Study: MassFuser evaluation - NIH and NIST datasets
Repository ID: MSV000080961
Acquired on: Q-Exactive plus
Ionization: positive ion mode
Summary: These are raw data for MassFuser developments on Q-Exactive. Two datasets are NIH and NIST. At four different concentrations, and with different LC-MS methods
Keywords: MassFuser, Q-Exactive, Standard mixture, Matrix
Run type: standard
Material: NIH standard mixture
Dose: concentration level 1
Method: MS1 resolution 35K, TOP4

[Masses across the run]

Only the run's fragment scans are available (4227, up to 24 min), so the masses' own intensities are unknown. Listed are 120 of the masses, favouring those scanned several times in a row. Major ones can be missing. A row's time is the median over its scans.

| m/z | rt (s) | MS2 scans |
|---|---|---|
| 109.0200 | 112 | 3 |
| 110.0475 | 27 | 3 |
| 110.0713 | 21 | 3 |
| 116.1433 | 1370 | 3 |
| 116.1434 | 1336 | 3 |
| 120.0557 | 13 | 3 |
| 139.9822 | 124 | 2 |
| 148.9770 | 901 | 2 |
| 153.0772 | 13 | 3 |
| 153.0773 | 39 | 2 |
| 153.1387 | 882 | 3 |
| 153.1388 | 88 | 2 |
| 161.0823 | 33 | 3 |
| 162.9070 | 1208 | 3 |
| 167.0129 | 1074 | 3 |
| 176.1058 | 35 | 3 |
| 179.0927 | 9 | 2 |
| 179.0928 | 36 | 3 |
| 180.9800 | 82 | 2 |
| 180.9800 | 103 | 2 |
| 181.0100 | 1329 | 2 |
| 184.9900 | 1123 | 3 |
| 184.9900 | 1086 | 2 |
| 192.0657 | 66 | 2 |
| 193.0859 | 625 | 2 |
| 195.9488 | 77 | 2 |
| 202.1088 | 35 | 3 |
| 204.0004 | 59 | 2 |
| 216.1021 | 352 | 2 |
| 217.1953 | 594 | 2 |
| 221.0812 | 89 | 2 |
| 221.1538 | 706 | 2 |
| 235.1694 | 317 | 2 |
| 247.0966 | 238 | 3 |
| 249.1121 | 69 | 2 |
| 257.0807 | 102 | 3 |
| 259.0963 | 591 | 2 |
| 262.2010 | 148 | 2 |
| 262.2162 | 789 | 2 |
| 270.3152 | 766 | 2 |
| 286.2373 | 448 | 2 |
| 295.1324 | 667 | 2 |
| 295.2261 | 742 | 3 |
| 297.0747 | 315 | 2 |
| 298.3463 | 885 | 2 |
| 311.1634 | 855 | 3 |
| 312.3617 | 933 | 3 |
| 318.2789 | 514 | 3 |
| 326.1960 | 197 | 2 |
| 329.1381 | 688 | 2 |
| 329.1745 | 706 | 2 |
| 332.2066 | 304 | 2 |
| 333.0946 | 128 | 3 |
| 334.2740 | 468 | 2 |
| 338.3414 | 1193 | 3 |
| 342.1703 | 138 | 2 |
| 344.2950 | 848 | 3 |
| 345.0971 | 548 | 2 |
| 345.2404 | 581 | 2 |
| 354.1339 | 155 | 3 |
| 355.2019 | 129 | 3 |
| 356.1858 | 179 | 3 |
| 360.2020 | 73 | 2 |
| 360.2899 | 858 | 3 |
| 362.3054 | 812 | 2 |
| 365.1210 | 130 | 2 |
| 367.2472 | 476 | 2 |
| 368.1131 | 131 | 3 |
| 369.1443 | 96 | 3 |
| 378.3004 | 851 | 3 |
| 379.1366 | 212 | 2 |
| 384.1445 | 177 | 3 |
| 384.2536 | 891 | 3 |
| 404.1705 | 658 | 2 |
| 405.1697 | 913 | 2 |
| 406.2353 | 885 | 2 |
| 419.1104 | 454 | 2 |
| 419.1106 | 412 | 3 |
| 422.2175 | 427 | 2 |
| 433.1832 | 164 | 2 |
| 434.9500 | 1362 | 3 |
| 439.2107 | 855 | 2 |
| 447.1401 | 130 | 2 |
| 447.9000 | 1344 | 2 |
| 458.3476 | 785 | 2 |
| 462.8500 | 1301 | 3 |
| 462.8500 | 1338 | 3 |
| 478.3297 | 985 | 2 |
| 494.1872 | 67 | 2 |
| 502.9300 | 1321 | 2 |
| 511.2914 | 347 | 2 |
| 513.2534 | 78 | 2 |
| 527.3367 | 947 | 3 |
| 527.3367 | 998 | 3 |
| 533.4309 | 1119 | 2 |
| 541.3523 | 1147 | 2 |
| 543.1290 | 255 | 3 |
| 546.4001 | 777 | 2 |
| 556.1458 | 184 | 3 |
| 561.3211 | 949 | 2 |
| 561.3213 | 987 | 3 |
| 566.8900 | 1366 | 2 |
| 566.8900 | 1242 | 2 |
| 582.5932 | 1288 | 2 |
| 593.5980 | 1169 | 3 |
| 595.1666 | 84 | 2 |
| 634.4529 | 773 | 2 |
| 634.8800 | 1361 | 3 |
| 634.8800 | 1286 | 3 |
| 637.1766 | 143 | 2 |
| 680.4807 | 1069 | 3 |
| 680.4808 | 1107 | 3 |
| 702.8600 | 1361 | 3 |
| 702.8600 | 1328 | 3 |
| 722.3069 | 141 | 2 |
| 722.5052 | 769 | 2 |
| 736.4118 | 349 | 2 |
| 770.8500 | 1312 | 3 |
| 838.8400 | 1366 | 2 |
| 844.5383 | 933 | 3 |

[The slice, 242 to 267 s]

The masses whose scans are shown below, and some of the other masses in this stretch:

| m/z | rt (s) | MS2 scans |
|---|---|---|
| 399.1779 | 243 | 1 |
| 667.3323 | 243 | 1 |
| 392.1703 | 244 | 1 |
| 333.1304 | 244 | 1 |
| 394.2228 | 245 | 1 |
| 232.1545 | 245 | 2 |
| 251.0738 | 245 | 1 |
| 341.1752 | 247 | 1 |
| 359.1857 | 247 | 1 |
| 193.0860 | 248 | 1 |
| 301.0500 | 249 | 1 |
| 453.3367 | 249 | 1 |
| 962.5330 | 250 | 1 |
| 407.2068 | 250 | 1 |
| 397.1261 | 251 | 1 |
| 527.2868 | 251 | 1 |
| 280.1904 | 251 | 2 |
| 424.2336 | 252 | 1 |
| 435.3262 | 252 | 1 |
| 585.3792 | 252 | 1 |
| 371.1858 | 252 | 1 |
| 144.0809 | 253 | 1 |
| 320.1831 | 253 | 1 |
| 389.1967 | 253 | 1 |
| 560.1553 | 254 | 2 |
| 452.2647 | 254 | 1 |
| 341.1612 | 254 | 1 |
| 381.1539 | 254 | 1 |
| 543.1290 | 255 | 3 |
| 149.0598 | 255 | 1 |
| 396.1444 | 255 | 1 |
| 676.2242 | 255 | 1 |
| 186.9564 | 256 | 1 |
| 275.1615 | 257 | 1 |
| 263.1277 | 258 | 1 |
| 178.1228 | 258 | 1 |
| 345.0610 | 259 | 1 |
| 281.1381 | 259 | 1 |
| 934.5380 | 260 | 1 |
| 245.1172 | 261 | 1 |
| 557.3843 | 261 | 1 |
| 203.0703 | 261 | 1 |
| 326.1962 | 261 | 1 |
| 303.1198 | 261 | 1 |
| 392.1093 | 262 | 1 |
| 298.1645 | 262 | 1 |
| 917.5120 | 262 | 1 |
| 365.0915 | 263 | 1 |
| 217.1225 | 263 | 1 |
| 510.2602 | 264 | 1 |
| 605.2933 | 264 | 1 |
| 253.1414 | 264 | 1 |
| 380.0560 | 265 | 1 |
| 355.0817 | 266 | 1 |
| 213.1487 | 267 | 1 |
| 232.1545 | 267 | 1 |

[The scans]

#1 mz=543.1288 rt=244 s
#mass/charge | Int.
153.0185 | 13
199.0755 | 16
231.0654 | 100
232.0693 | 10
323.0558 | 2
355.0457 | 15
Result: Level 2: C30H22O10 | [M+H]+ | O=C1Oc2cc(O)cc(O)c2C(c2ccc(O)cc2)C1C1C(=O)Oc2cc(O)cc(O)c2C1c1ccc(O)cc1.
Assigned peaks:
355.0457: C18H11O8+ (C12H12O2 lost)
323.0558: C18H11O6+
231.0654: C13H11O4+
199.0755: C13H11O2+
153.0185: C7H5O4+

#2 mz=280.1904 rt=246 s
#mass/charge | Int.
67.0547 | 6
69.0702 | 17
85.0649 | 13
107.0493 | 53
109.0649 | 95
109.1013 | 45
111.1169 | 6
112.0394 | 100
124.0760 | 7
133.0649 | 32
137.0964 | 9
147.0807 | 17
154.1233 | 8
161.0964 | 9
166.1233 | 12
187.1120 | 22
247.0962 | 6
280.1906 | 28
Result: Ion formula probably C16H26NO3+. Estimated probability 0.54.
Assigned peaks:
280.1906: C16H26NO3+ precursor
187.1120: C13H15O+
166.1233: C10H16NO+ (C6H10O2 lost)
161.0964: C11H13O+ (C5H13NO2 lost)
154.1233: C9H16NO+ (C7H10O2 lost)
147.0807: C10H11O+ (C6H15NO2 lost)
137.0964: C9H13O+ (C7H13NO2 lost)
133.0649: C9H9O+ (C7H17NO2 lost)
124.0760: C7H10NO+ (C9H16O2 lost)
112.0394: C5H6NO2+ (C11H20O lost)
111.1169: C8H15+ (C8H11NO3 lost)
109.1013: C8H13+ (C8H13NO3 lost)
109.0649: C7H9O+ (C9H17NO2 lost)
107.0493: C7H7O+ (C9H19NO2 lost)
85.0649: C5H9O+ (C11H17NO2 lost)
69.0702: C5H9+
67.0547: C5H7+

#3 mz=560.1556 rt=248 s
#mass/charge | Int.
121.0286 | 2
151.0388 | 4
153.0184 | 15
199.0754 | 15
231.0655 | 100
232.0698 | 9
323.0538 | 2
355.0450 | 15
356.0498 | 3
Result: Comes out with scan 1, and the two masses fit one molecule, C30H22O10, as [M+H]+ there and [M+NH4]+ here. Level 2: C30H22O10 | [M+NH4]+ | c12cc(O)cc(O)c1C(c1ccc(O)cc1)C(C1C(=O)Oc3cc(O)cc(O)c3C1c1ccc(O)cc1)C(=O)O2.
Assigned peaks:
355.0450: C18H11O8+
323.0538: C18H11O6+
231.0655: C13H11O4+
199.0754: C13H11O2+
153.0184: C7H5O4+
121.0286: C7H5O2+

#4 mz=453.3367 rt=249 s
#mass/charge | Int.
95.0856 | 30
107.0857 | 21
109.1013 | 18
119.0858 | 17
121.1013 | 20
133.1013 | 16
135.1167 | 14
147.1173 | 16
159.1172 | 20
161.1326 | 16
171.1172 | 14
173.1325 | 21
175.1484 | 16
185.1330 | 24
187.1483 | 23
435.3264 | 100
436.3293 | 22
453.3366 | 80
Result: Ion formula C30H45O3+; adduct and structure open. Estimated probability 1.00.
Assigned peaks:
453.3366: C30H45O3+ precursor
435.3264: C30H43O2+ (H2O lost)
187.1483: C14H19+
185.1330: C14H17+
175.1484: C13H19+
173.1325: C13H17+
171.1172: C13H15+
161.1326: C12H17+
159.1172: C12H15+
147.1173: C11H15+
135.1167: C10H15+
133.1013: C10H13+
121.1013: C9H13+
119.0858: C9H11+
109.1013: C8H13+
107.0857: C8H11+
95.0856: C7H11+

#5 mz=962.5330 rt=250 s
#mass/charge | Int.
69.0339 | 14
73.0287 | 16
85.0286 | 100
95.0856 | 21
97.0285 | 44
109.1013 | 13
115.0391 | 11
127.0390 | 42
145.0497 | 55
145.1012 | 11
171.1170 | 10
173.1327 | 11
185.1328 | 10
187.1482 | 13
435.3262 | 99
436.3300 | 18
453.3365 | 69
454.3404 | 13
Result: C47H76O19, [M+NH4]+, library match (level 2). SMILES C1CC(OC2OC(COC3OCC(O)C(O)C3O)C(O)C(O)C2O)C(C)(C)C2CCC3C4(CC(O)C5(C)C(C(C)CCC=C(C)C(=O)OC6OC(CO)C(O)C(O)C6O)CC(O)C35C)CC124 Isomers are not excluded.
Assigned peaks:
453.3365: C30H45O3+
435.3262: C30H43O2+
187.1482: C14H19+
185.1328: C14H17+
173.1327: C13H17+
171.1170: C13H15+
145.1012: C11H13+
145.0497: C6H9O4+
127.0390: C6H7O3+
115.0391: C5H7O3+
109.1013: C8H13+
97.0285: C5H5O2+
95.0856: C7H11+
85.0286: C4H5O2+
73.0287: C3H5O2+
69.0339: C4H5O+

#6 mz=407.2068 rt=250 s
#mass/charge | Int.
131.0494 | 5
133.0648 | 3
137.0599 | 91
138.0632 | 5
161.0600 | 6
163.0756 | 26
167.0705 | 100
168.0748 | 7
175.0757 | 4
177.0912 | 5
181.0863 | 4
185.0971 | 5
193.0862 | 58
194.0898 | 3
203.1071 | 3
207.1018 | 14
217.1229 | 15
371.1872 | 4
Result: [M+H]+ of C22H30O7; best candidate, uncertain: COc1cc(CCC(O)CC(O)CCc2cc(OC)c(O)c(OC)c2)ccc1O. Estimated probability 0.66. Likely class: Diarylheptanoids.
Assigned peaks:
217.1229: C14H17O2+ (C8H14O5 lost)
207.1018: C12H15O3+
193.0862: C11H13O3+
185.0971: C13H13O+
181.0863: C10H13O3+
177.0912: C11H13O2+
175.0757: C11H11O2+
167.0705: C9H11O3+
163.0756: C10H11O2+
161.0600: C10H9O2+
137.0599: C8H9O2+
131.0494: C9H7O+
Chance of each structure for C22H30O7 [M+H]+:
COc1cc(CCC(O)CC(O)CCc2cc(OC)c(O)c(OC)c2)ccc1O: 0.66
not listed: 0.34

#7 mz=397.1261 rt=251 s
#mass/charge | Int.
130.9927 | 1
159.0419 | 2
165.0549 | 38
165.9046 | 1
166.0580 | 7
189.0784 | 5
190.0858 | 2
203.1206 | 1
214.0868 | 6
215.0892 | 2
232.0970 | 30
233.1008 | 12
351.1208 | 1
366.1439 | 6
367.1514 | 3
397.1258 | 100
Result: Ion formula C20H22NaO7+; adduct and structure open. Another ion of the same compound would help confirm this.

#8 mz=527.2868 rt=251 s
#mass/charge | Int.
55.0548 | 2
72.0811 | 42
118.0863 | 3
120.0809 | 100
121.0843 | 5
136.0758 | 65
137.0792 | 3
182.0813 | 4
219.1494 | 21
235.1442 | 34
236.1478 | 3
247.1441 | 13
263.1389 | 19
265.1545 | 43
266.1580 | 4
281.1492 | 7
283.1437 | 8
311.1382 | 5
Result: [M+H]+ of C28H38N4O6; a weak lead is Val-Phe-Val-Tyr, CC(C)C(N)C(=O)NC(Cc1ccccc1)C(=O)NC(C(=O)NC(Cc1ccc(O)cc1)C(=O)O)C(C)C or something close to it. Estimated probability 0.52.
Assigned peaks:
311.1382: C18H19N2O3+
283.1437: C17H19N2O2+
281.1492: C14H21N2O4+
265.1545: C14H21N2O3+
263.1389: C14H19N2O3+
247.1441: C14H19N2O2+
235.1442: C13H19N2O2+
219.1494: C13H19N2O+
136.0758: C8H10NO+
120.0809: C8H10N+
72.0811: C4H10N+

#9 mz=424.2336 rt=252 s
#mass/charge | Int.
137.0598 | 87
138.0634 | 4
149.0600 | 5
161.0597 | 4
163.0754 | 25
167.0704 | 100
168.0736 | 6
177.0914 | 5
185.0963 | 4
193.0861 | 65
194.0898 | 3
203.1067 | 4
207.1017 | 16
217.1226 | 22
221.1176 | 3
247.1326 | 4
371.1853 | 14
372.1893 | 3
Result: Appears at about the same time as scan 6, and together they fit one molecule, C22H30O7, as [M+H]+ there and [M+NH4]+ here. [M+NH4]+ of C22H30O7, probably COc1cc(CCC(O)CC(O)CCc2cc(OC)c(O)c(OC)c2)ccc1O. Estimated probability 0.73. Likely class: Diarylheptanoids.
Assigned peaks:
371.1853: C22H27O5+ (2 H2O + NH3 lost)
217.1226: C14H17O2+
207.1017: C12H15O3+
193.0861: C11H13O3+
177.0914: C11H13O2+
167.0704: C9H11O3+
163.0754: C10H11O2+
149.0600: C9H9O2+
137.0598: C8H9O2+
Chance of each structure for C22H30O7 [M+NH4]+:
COc1cc(CCC(O)CC(O)CCc2cc(OC)c(O)c(OC)c2)ccc1O: 0.73
not listed: 0.27

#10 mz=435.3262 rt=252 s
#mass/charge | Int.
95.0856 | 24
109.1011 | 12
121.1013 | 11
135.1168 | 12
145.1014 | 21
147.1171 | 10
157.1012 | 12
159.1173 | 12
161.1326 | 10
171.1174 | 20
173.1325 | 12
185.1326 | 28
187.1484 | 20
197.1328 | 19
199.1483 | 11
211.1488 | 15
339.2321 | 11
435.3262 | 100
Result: Ion formula C30H43O2+; adduct and structure open. Estimated probability 1.00.
Assigned peaks:
435.3262: C30H43O2+ precursor
339.2321: C23H31O2+ (C7H12 lost)
211.1488: C16H19+
199.1483: C15H19+
197.1328: C15H17+
187.1484: C14H19+
185.1326: C14H17+
173.1325: C13H17+
171.1174: C13H15+
161.1326: C12H17+
159.1173: C12H15+
157.1012: C12H13+
147.1171: C11H15+
145.1014: C11H13+
135.1168: C10H15+
121.1013: C9H13+
109.1011: C8H13+
95.0856: C7H11+

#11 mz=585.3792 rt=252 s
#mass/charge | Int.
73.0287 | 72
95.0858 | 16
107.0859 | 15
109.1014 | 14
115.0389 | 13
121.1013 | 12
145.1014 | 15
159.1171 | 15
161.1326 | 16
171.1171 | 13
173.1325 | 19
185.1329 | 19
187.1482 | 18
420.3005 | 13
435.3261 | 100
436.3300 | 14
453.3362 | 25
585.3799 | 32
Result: Ion formula C35H53O7+; adduct and structure open. Estimated probability 0.97.
Assigned peaks:
585.3799: C35H53O7+ precursor
453.3362: C30H45O3+ (C5H8O4 lost)
435.3261: C30H43O2+ (C5H10O5 lost)
187.1482: C14H19+
185.1329: C14H17+
173.1325: C13H17+
171.1171: C13H15+
161.1326: C12H17+
159.1171: C12H15+
145.1014: C11H13+
121.1013: C9H13+
115.0389: C5H7O3+
109.1014: C8H13+
107.0859: C8H11+
95.0858: C7H11+
73.0287: C3H5O2+

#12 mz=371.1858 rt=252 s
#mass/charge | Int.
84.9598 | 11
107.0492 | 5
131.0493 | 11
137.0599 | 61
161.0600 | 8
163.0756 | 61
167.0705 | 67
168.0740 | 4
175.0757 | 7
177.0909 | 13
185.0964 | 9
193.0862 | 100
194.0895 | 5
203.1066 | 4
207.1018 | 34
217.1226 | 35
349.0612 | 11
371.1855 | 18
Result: Elutes with scan 9, and the two masses fit one molecule, C22H30O7, as [M+NH4]+ there and [M+H-2H2O]+ here. The ion is then C22H27O5+.
Assigned peaks:
371.1855: C22H27O5+ precursor
217.1226: C14H17O2+ (C8H10O3 lost)
207.1018: C12H15O3+ (C10H12O2 lost)
203.1066: C13H15O2+ (C9H12O3 lost)
193.0862: C11H13O3+ (C11H14O2 lost)
185.0964: C13H13O+ (C9H14O4 lost)
177.0909: C11H13O2+ (C11H14O3 lost)
175.0757: C11H11O2+ (C11H16O3 lost)
167.0705: C9H11O3+
163.0756: C10H11O2+
161.0600: C10H9O2+
137.0599: C8H9O2+
131.0493: C9H7O+
107.0492: C7H7O+

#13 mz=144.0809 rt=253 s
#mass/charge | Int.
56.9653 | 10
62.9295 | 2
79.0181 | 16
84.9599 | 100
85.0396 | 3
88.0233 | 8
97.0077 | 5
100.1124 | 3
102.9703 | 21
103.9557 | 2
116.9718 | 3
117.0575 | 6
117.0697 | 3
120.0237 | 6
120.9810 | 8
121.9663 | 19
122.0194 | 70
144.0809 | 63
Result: Ion formula probably C10H10N+. This spectrum alone may not be enough to confirm it. Much of the strong signal is not assigned to this ion.

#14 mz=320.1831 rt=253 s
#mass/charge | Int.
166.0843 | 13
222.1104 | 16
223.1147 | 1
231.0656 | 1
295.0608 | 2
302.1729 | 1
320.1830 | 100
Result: Ion C16H27NNaO4+, likely [M+Na]+ of C16H27NO4; structure open. Estimated probability 0.75.
Assigned peaks:
320.1830: C16H27NNaO4+ precursor
222.1104: C10H17NNaO3+ (C6H10O lost)
166.0843: C7H13NNaO2+ (C9H14O2 lost)

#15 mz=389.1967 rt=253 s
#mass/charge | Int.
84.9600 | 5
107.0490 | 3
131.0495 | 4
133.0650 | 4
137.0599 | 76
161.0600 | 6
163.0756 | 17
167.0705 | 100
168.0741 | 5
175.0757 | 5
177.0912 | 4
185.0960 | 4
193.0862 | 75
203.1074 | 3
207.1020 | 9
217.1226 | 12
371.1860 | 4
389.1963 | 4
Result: Appears at about the same time as scan 9, and together they fit one molecule, C22H30O7, as [M+NH4]+ there and [M+H-H2O]+ here. The ion is then C22H29O6+.
Assigned peaks:
389.1963: C22H29O6+ precursor
217.1226: C14H17O2+ (C8H12O4 lost)
207.1020: C12H15O3+ (C10H14O3 lost)
193.0862: C11H13O3+ (C11H16O3 lost)
177.0912: C11H13O2+
175.0757: C11H11O2+
167.0705: C9H11O3+
163.0756: C10H11O2+
161.0600: C10H9O2+
137.0599: C8H9O2+
133.0650: C9H9O+

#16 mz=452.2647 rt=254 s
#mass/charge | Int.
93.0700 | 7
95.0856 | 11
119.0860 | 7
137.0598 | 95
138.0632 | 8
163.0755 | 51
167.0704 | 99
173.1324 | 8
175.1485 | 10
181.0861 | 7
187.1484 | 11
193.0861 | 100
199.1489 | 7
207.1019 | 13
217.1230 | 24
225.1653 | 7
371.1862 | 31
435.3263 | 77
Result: Ion C24H38NO7+, likely [M+NH4]+ of C24H34O7; structure open. Estimated probability 0.98.
Assigned peaks:
371.1862: C22H27O5+
217.1230: C14H17O2+
207.1019: C12H15O3+
199.1489: C15H19+
193.0861: C11H13O3+
187.1484: C14H19+
181.0861: C10H13O3+
175.1485: C13H19+
173.1324: C13H17+
167.0704: C9H11O3+
163.0755: C10H11O2+
137.0598: C8H9O2+
119.0860: C9H11+
95.0856: C7H11+
93.0700: C7H9+

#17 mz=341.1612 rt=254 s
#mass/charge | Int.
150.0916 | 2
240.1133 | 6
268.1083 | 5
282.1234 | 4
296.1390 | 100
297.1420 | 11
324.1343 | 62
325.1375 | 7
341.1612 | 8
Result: Ion formula probably C18H21N4O3+. Estimated probability 0.63.
Assigned peaks:
341.1612: C18H21N4O3+ precursor
324.1343: C18H18N3O3+ (NH3 lost)
296.1390: C17H18N3O2+ (CH3NO lost)
268.1083: C15H14N3O2+ (C3H7NO lost)
240.1133: C14H14N3O+ (C4H7NO2 lost)
Chance of each structure for C18H20N4O3 [M+H]+:
aurantiomide C, CC(C)C=C1NC(=O)C(CCC(N)=O)n2c1nc1ccccc1c2=O: 0.36
not listed: 0.64

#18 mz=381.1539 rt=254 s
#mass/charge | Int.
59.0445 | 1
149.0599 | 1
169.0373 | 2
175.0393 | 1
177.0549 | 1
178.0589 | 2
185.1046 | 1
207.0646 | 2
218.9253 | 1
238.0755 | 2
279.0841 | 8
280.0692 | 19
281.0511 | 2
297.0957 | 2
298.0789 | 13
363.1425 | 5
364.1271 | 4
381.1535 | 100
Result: [M+Na]+ of C18H22N4O4; best candidate, uncertain: aurantiomide B, CC(C)CC1(O)N=C(O)C(CCC(N)=O)n2c1nc1ccccc1c2=O. Estimated probability 0.68.
Assigned peaks:
381.1535: C18H22N4NaO4+ precursor
364.1271: C18H19N3NaO4+ (NH3 lost)
363.1425: C18H20N4NaO3+ (H2O lost)
298.0789: C13H13N3NaO4+ (C5H9N lost)
297.0957: C13H14N4NaO3+ (C5H8O lost)
280.0692: C13H11N3NaO3+ (C5H11NO lost)
185.1046: C10H14N2Na+ (C8H8N2O4 lost)
178.0589: C6H9N3NaO2+
177.0549: C10H9O3+
175.0393: C10H7O3+
169.0373: C8H6N2NaO+
149.0599: C9H9O2+
Chance of each structure for C18H22N4O4 [M+Na]+:
aurantiomide B, CC(C)CC1(O)N=C(O)C(CCC(N)=O)n2c1nc1ccccc1c2=O: 0.68
not listed: 0.32

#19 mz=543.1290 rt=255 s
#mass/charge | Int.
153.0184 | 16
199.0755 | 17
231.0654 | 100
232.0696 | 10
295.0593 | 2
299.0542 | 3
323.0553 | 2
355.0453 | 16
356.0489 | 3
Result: [M+H]+ of C30H22O10; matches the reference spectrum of Oc1cc(O)c2c(c1)OC(=O)C(C1C(=O)Oc3cc(O)cc(O)c3C1c1ccc(O)cc1)C2c1ccc(O)cc1.
Assigned peaks:
355.0453: C18H11O8+ (C12H12O2 lost)
323.0553: C18H11O6+
299.0542: C16H11O6+
295.0593: C17H11O5+
231.0654: C13H11O4+
199.0755: C13H11O2+
153.0184: C7H5O4+

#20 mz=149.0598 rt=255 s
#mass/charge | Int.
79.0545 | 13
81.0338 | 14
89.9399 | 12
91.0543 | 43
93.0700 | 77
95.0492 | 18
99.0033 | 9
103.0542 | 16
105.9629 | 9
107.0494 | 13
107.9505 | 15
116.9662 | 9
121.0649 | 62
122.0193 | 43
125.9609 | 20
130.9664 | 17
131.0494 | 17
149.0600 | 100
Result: Ion formula C9H9O2+; adduct and structure open. Estimated probability 1.00.
Assigned peaks:
149.0600: C9H9O2+ precursor
131.0494: C9H7O+ (H2O lost)
121.0649: C8H9O+ (CO lost)
107.0494: C7H7O+ (C2H2O lost)
103.0542: C8H7+ (CH2O2 lost)
95.0492: C6H7O+ (C3H2O lost)
93.0700: C7H9+ (C2O2 lost)
91.0543: C7H7+ (C2H2O2 lost)
81.0338: C5H5O+ (C4H4O lost)
79.0545: C6H7+ (C3H2O2 lost)

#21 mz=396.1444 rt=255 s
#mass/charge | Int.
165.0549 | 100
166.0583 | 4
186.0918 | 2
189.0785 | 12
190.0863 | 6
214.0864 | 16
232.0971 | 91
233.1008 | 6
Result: Ion formula C22H22NO6+; adduct and structure open. Estimated probability 0.98.
Assigned peaks:
232.0971: C13H14NO3+ (C9H8O3 lost)
214.0864: C13H12NO2+ (C9H10O4 lost)
190.0863: C11H12NO2+
189.0785: C11H11NO2+•
165.0549: C9H9O3+

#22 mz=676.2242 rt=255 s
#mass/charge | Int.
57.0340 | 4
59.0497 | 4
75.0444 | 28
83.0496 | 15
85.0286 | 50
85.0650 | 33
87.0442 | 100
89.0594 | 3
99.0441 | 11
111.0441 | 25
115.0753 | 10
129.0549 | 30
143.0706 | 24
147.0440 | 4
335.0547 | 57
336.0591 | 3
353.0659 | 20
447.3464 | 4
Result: Ion C32H38NO15+, likely [M+NH4]+ of C32H34O15; structure open. Estimated probability 0.97.
Assigned peaks:
353.0659: C19H13O7+
335.0547: C19H11O6+
143.0706: C7H11O3+
129.0549: C6H9O3+
115.0753: C6H11O2+
111.0441: C6H7O2+
99.0441: C5H7O2+
87.0442: C4H7O2+
85.0650: C5H9O+
85.0286: C4H5O2+
83.0496: C5H7O+
75.0444: C3H7O2+

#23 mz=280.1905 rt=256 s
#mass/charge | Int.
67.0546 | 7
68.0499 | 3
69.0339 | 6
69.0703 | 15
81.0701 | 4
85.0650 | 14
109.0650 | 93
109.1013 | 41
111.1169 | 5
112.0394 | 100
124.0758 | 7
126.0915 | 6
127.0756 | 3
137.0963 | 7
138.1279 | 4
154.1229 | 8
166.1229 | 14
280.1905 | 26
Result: Ion formula probably C16H26NO3+. Estimated probability 0.54.
Assigned peaks:
280.1905: C16H26NO3+ precursor
166.1229: C10H16NO+ (C6H10O2 lost)
154.1229: C9H16NO+ (C7H10O2 lost)
138.1279: C9H16N+ (C7H10O3 lost)
137.0963: C9H13O+ (C7H13NO2 lost)
126.0915: C7H12NO+ (C9H14O2 lost)
124.0758: C7H10NO+ (C9H16O2 lost)
112.0394: C5H6NO2+ (C11H20O lost)
111.1169: C8H15+ (C8H11NO3 lost)
109.1013: C8H13+ (C8H13NO3 lost)
109.0650: C7H9O+ (C9H17NO2 lost)
85.0650: C5H9O+ (C11H17NO2 lost)
81.0701: C6H9+ (C10H17NO3 lost)
69.0703: C5H9+
69.0339: C4H5O+
67.0546: C5H7+

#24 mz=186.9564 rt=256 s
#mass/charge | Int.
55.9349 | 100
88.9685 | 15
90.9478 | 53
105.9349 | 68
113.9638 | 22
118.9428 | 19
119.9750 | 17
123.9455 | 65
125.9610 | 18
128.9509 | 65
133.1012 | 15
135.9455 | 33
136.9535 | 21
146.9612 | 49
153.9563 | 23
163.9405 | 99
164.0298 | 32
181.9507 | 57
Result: Likely inorganic or metal-containing ion. Estimated probability 0.80.

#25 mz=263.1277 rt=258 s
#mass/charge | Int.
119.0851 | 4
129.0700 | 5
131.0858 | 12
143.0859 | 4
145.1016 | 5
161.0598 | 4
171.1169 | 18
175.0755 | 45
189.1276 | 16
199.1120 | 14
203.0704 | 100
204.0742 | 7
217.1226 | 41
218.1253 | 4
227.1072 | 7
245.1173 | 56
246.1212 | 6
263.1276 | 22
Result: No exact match. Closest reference: 2-(hydroxymethyl)-3-(3-oxo-5-propan-2-yl-4,5,6,7-tetrahydro-1H-2-benzofuran-4-yl)prop-2-enoic acid, CC(C)C1CCC2=C(C(=O)OC2)C1C=C(CO)C(=O)O ([M+H]+ 281.1384), shifted by -18.0106 (-H2O). Ion formula C15H19O4+. Reads as water lost: an anhydro form, or an in-source dehydration ion of the same compound. The link is tentative.
Assigned peaks:
263.1276: C15H19O4+ precursor
245.1173: C15H17O3+ (H2O lost)
227.1072: C15H15O2+ (2 H2O lost)
217.1226: C14H17O2+ (CH2O2 lost)
203.0704: C12H11O3+ (C3H8O lost)
199.1120: C14H15O+ (CH2O2 + H2O lost)
189.1276: C13H17O+ (C2H2O3 lost)
175.0755: C11H11O2+ (C4H8O2 lost)
171.1169: C13H15+ (C2H4O4 lost)
161.0598: C10H9O2+ (C5H10O2 lost)
145.1016: C11H13+ (C4H6O4 lost)
143.0859: C11H11+ (C4H8O4 lost)
131.0858: C10H11+ (C5H8O4 lost)
129.0700: C10H9+ (C5H10O4 lost)
119.0851: C9H11+ (C6H8O4 lost)

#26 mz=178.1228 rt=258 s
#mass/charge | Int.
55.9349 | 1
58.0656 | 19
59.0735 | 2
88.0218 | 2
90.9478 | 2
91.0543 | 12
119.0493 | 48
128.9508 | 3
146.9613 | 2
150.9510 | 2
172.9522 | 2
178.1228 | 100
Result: Ion formula C11H16NO+; adduct and structure open. Estimated probability 1.00.
Assigned peaks:
178.1228: C11H16NO+ precursor
119.0493: C8H7O+ (C3H9N lost)
91.0543: C7H7+ (C4H9NO lost)
58.0656: C3H8N+ (C8H8O lost)
Chance of each structure for C11H16NO [M]+:
(3-formylphenyl)methyl-trimethylazanium, C[N+](C)(C)Cc1cccc(C=O)c1: 0.34
(2-formylphenyl)methyl-trimethylazanium, C[N+](C)(C)Cc1ccccc1C=O: 0.27
trimethyl(phenacyl)azanium, C[N+](C)(C)CC(=O)c1ccccc1: 0.16
(4-formylphenyl)methyl-trimethylazanium, C[N+](C)(C)Cc1ccc(C=O)cc1: 0.04
not listed: 0.19

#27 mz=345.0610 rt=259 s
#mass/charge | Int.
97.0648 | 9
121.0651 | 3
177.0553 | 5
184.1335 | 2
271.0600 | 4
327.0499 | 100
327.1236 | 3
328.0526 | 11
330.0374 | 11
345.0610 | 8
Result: Ion C17H13O8+, likely [M+H]+ of C17H12O8; structure open. Estimated probability 0.91.
Assigned peaks:
345.0610: C17H13O8+ precursor
330.0374: C16H10O8+•
327.0499: C17H11O7+ (H2O lost)
177.0553: C10H9O3+ (C7H4O5 lost)

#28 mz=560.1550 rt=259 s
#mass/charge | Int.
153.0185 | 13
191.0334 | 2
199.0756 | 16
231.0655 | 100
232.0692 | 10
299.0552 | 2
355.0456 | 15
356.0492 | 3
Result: This mass peaks at the same time as that of scan 1, and together they fit one molecule, C30H22O10, as [M+H]+ there and [M+NH4]+ here. C30H22O10, [M+NH4]+, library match (level 2). SMILES c1c(O)cc(O)c2c1OC(=O)C(C1C(=O)Oc3cc(O)cc(O)c3C1c1ccc(O)cc1)C2c1ccc(O)cc1.
Assigned peaks:
355.0456: C18H11O8+
299.0552: C16H11O6+
231.0655: C13H11O4+
199.0756: C13H11O2+
191.0334: C10H7O4+
153.0185: C7H5O4+

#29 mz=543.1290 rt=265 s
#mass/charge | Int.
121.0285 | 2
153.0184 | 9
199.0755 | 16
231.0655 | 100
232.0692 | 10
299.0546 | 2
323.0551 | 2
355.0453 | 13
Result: Level 2: C30H22O10 | [M+H]+ | O=C1Oc2cc(O)cc(O)c2C(c2ccc(O)cc2)C1C1C(=O)Oc2cc(O)cc(O)c2C1c1ccc(O)cc1.
Assigned peaks:
355.0453: C18H11O8+ (C12H12O2 lost)
323.0551: C18H11O6+
299.0546: C16H11O6+
231.0655: C13H11O4+
199.0755: C13H11O2+
153.0184: C7H5O4+
121.0285: C7H5O2+

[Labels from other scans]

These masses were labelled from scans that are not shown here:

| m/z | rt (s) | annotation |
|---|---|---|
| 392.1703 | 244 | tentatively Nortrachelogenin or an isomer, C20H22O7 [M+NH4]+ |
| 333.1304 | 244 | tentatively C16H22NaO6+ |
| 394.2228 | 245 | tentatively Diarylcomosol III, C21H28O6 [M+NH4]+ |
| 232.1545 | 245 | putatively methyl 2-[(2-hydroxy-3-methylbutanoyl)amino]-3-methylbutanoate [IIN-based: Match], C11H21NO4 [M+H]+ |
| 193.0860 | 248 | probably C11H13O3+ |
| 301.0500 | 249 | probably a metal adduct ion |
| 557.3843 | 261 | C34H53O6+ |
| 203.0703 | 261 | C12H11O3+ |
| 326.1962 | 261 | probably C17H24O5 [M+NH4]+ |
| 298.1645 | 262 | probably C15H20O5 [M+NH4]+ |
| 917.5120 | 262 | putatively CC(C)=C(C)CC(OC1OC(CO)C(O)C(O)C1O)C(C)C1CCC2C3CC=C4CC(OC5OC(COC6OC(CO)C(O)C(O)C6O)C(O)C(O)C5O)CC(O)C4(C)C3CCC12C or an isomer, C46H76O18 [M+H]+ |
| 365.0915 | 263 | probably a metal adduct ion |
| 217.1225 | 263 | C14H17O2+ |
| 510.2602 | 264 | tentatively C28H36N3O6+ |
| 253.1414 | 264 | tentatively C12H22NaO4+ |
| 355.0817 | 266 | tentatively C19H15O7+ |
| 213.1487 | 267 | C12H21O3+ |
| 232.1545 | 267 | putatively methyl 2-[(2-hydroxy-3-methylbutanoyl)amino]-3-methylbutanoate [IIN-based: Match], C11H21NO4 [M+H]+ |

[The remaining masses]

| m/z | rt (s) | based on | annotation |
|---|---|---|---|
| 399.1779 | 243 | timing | probably [M+Na]+ of the molecule that gives 394.2228 (tentatively Diarylcomosol III) |
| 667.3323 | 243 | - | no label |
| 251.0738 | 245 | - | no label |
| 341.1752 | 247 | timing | probably [M+H-2H2O]+ of the molecule that gives 394.2228 (tentatively Diarylcomosol III) |
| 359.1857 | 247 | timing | probably [M+H-H2O]+ of the molecule that gives 394.2228 (tentatively Diarylcomosol III) |
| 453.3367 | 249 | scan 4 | C30H45O3+ |
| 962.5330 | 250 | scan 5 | putatively CC(=CCCC(C)C1CC(O)C2(C)C3CCC4C(C)(C)C(OC5OC(COC6OCC(O)C(O)C6O)C(O)C(O)C5O)CCC45CC35CC(O)C12C)C(=O)OC1OC(CO)C(O)C(O)C1O or an isomer, C47H76O19 [M+NH4]+ |
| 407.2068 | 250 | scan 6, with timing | probably [M+H]+ of the molecule that gives 424.2336 (C22H30O7) |
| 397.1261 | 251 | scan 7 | probably C20H22NaO7+ |
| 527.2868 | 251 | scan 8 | tentatively Val-Phe-Val-Tyr or an isomer, C28H38N4O6 [M+H]+ |
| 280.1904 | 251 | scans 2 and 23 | tentatively C16H26NO3+ |
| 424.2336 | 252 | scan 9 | likely COc1cc(CCC(O)CC(O)CCc2cc(OC)c(O)c(OC)c2)ccc1O, C22H30O7 [M+NH4]+ |
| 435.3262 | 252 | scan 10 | C30H43O2+ |
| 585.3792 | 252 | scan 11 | C35H53O7+ |
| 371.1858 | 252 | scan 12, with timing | probably [M+H-2H2O]+ of the molecule that gives 424.2336 (C22H30O7) |
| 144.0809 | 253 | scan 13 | tentatively C10H10N+ (the spectrum may be mixed) |
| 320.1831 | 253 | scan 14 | probably C16H27NO4 [M+Na]+ |
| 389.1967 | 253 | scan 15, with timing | probably [M+H-H2O]+ of the molecule that gives 424.2336 (C22H30O7) |
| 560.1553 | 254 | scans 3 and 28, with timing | probably [M+NH4]+ of the molecule that gives 543.1290 (C30H22O10) |
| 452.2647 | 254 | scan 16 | probably C24H34O7 [M+NH4]+ |
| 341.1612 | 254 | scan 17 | tentatively C18H21N4O3+ |
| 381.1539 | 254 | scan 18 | tentatively aurantiomide B, C18H22N4O4 [M+Na]+ |
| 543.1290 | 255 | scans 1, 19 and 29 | putatively O=C1Oc2cc(O)cc(O)c2C(c2ccc(O)cc2)C1C1C(=O)Oc2cc(O)cc(O)c2C1c1ccc(O)cc1, C30H22O10 [M+H]+ |
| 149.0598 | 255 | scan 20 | C9H9O2+ |
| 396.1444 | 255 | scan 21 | C22H22NO6+ |
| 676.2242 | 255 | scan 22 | probably C32H34O15 [M+NH4]+ |
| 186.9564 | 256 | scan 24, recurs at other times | probably an inorganic or metal-containing ion (perhaps background, or a peak's tail) |
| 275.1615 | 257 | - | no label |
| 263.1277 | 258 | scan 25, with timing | probably [M+H-H2O]+ of the molecule that gives 298.1645 (C15H20O5) |
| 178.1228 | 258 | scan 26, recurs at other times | C11H16NO+ (perhaps background, or a peak's tail) |
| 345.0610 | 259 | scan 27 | probably C17H12O8 [M+H]+ |
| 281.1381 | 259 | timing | probably [M+H]+ of the molecule that gives 298.1645 (C15H20O5) |
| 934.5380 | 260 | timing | probably [M+NH4]+ of the molecule that gives 917.5120 (C46H76O18) |
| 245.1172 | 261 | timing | probably [M+H-2H2O]+ of the molecule that gives 298.1645 (C15H20O5) |
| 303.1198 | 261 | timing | probably [M+Na]+ of the molecule that gives 298.1645 (C15H20O5) |
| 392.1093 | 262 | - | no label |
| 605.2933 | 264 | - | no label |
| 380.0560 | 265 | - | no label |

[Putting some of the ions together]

- At 245 s, 4 masses probably come from one molecule, tentatively Diarylcomosol III (C21H28O6): 394.2228 [M+NH4]+, 399.1779 [M+Na]+, 359.1857 [M+H-H2O]+ and 341.1752 [M+H-2H2O]+.
- At 252 s, 4 masses probably come from one molecule, likely COc1cc(CCC(O)CC(O)CCc2cc(OC)c(O)c(OC)c2)ccc1O (C22H30O7): 424.2336 [M+NH4]+, 407.2068 [M+H]+, 389.1967 [M+H-H2O]+ and 371.1858 [M+H-2H2O]+.
- At 255 s, 2 masses probably come from one molecule, putatively O=C1Oc2cc(O)cc(O)c2C(c2ccc(O)cc2)C1C1C(=O)Oc2cc(O)cc(O)c2C1c1ccc(O)cc1 (C30H22O10): 543.1290 [M+H]+ and 560.1553 [M+NH4]+.
- At 262 s, 5 masses probably come from one molecule, C15H20O5: 298.1645 [M+NH4]+, 281.1381 [M+H]+, 303.1198 [M+Na]+, 263.1277 [M+H-H2O]+ and 245.1172 [M+H-2H2O]+.
- At 262 s, 2 masses probably come from one molecule, putatively CC(C)=C(C)CC(OC1OC(CO)C(O)C(O)C1O)C(C)C1CCC2C3CC=C4CC(OC5OC(COC6OC(CO)C(O)C(O)C6O)C(O)C(O)C5O)CC(O)C4(C)C3CCC12C or an isomer (C46H76O18): 917.5120 [M+H]+ and 934.5380 [M+NH4]+.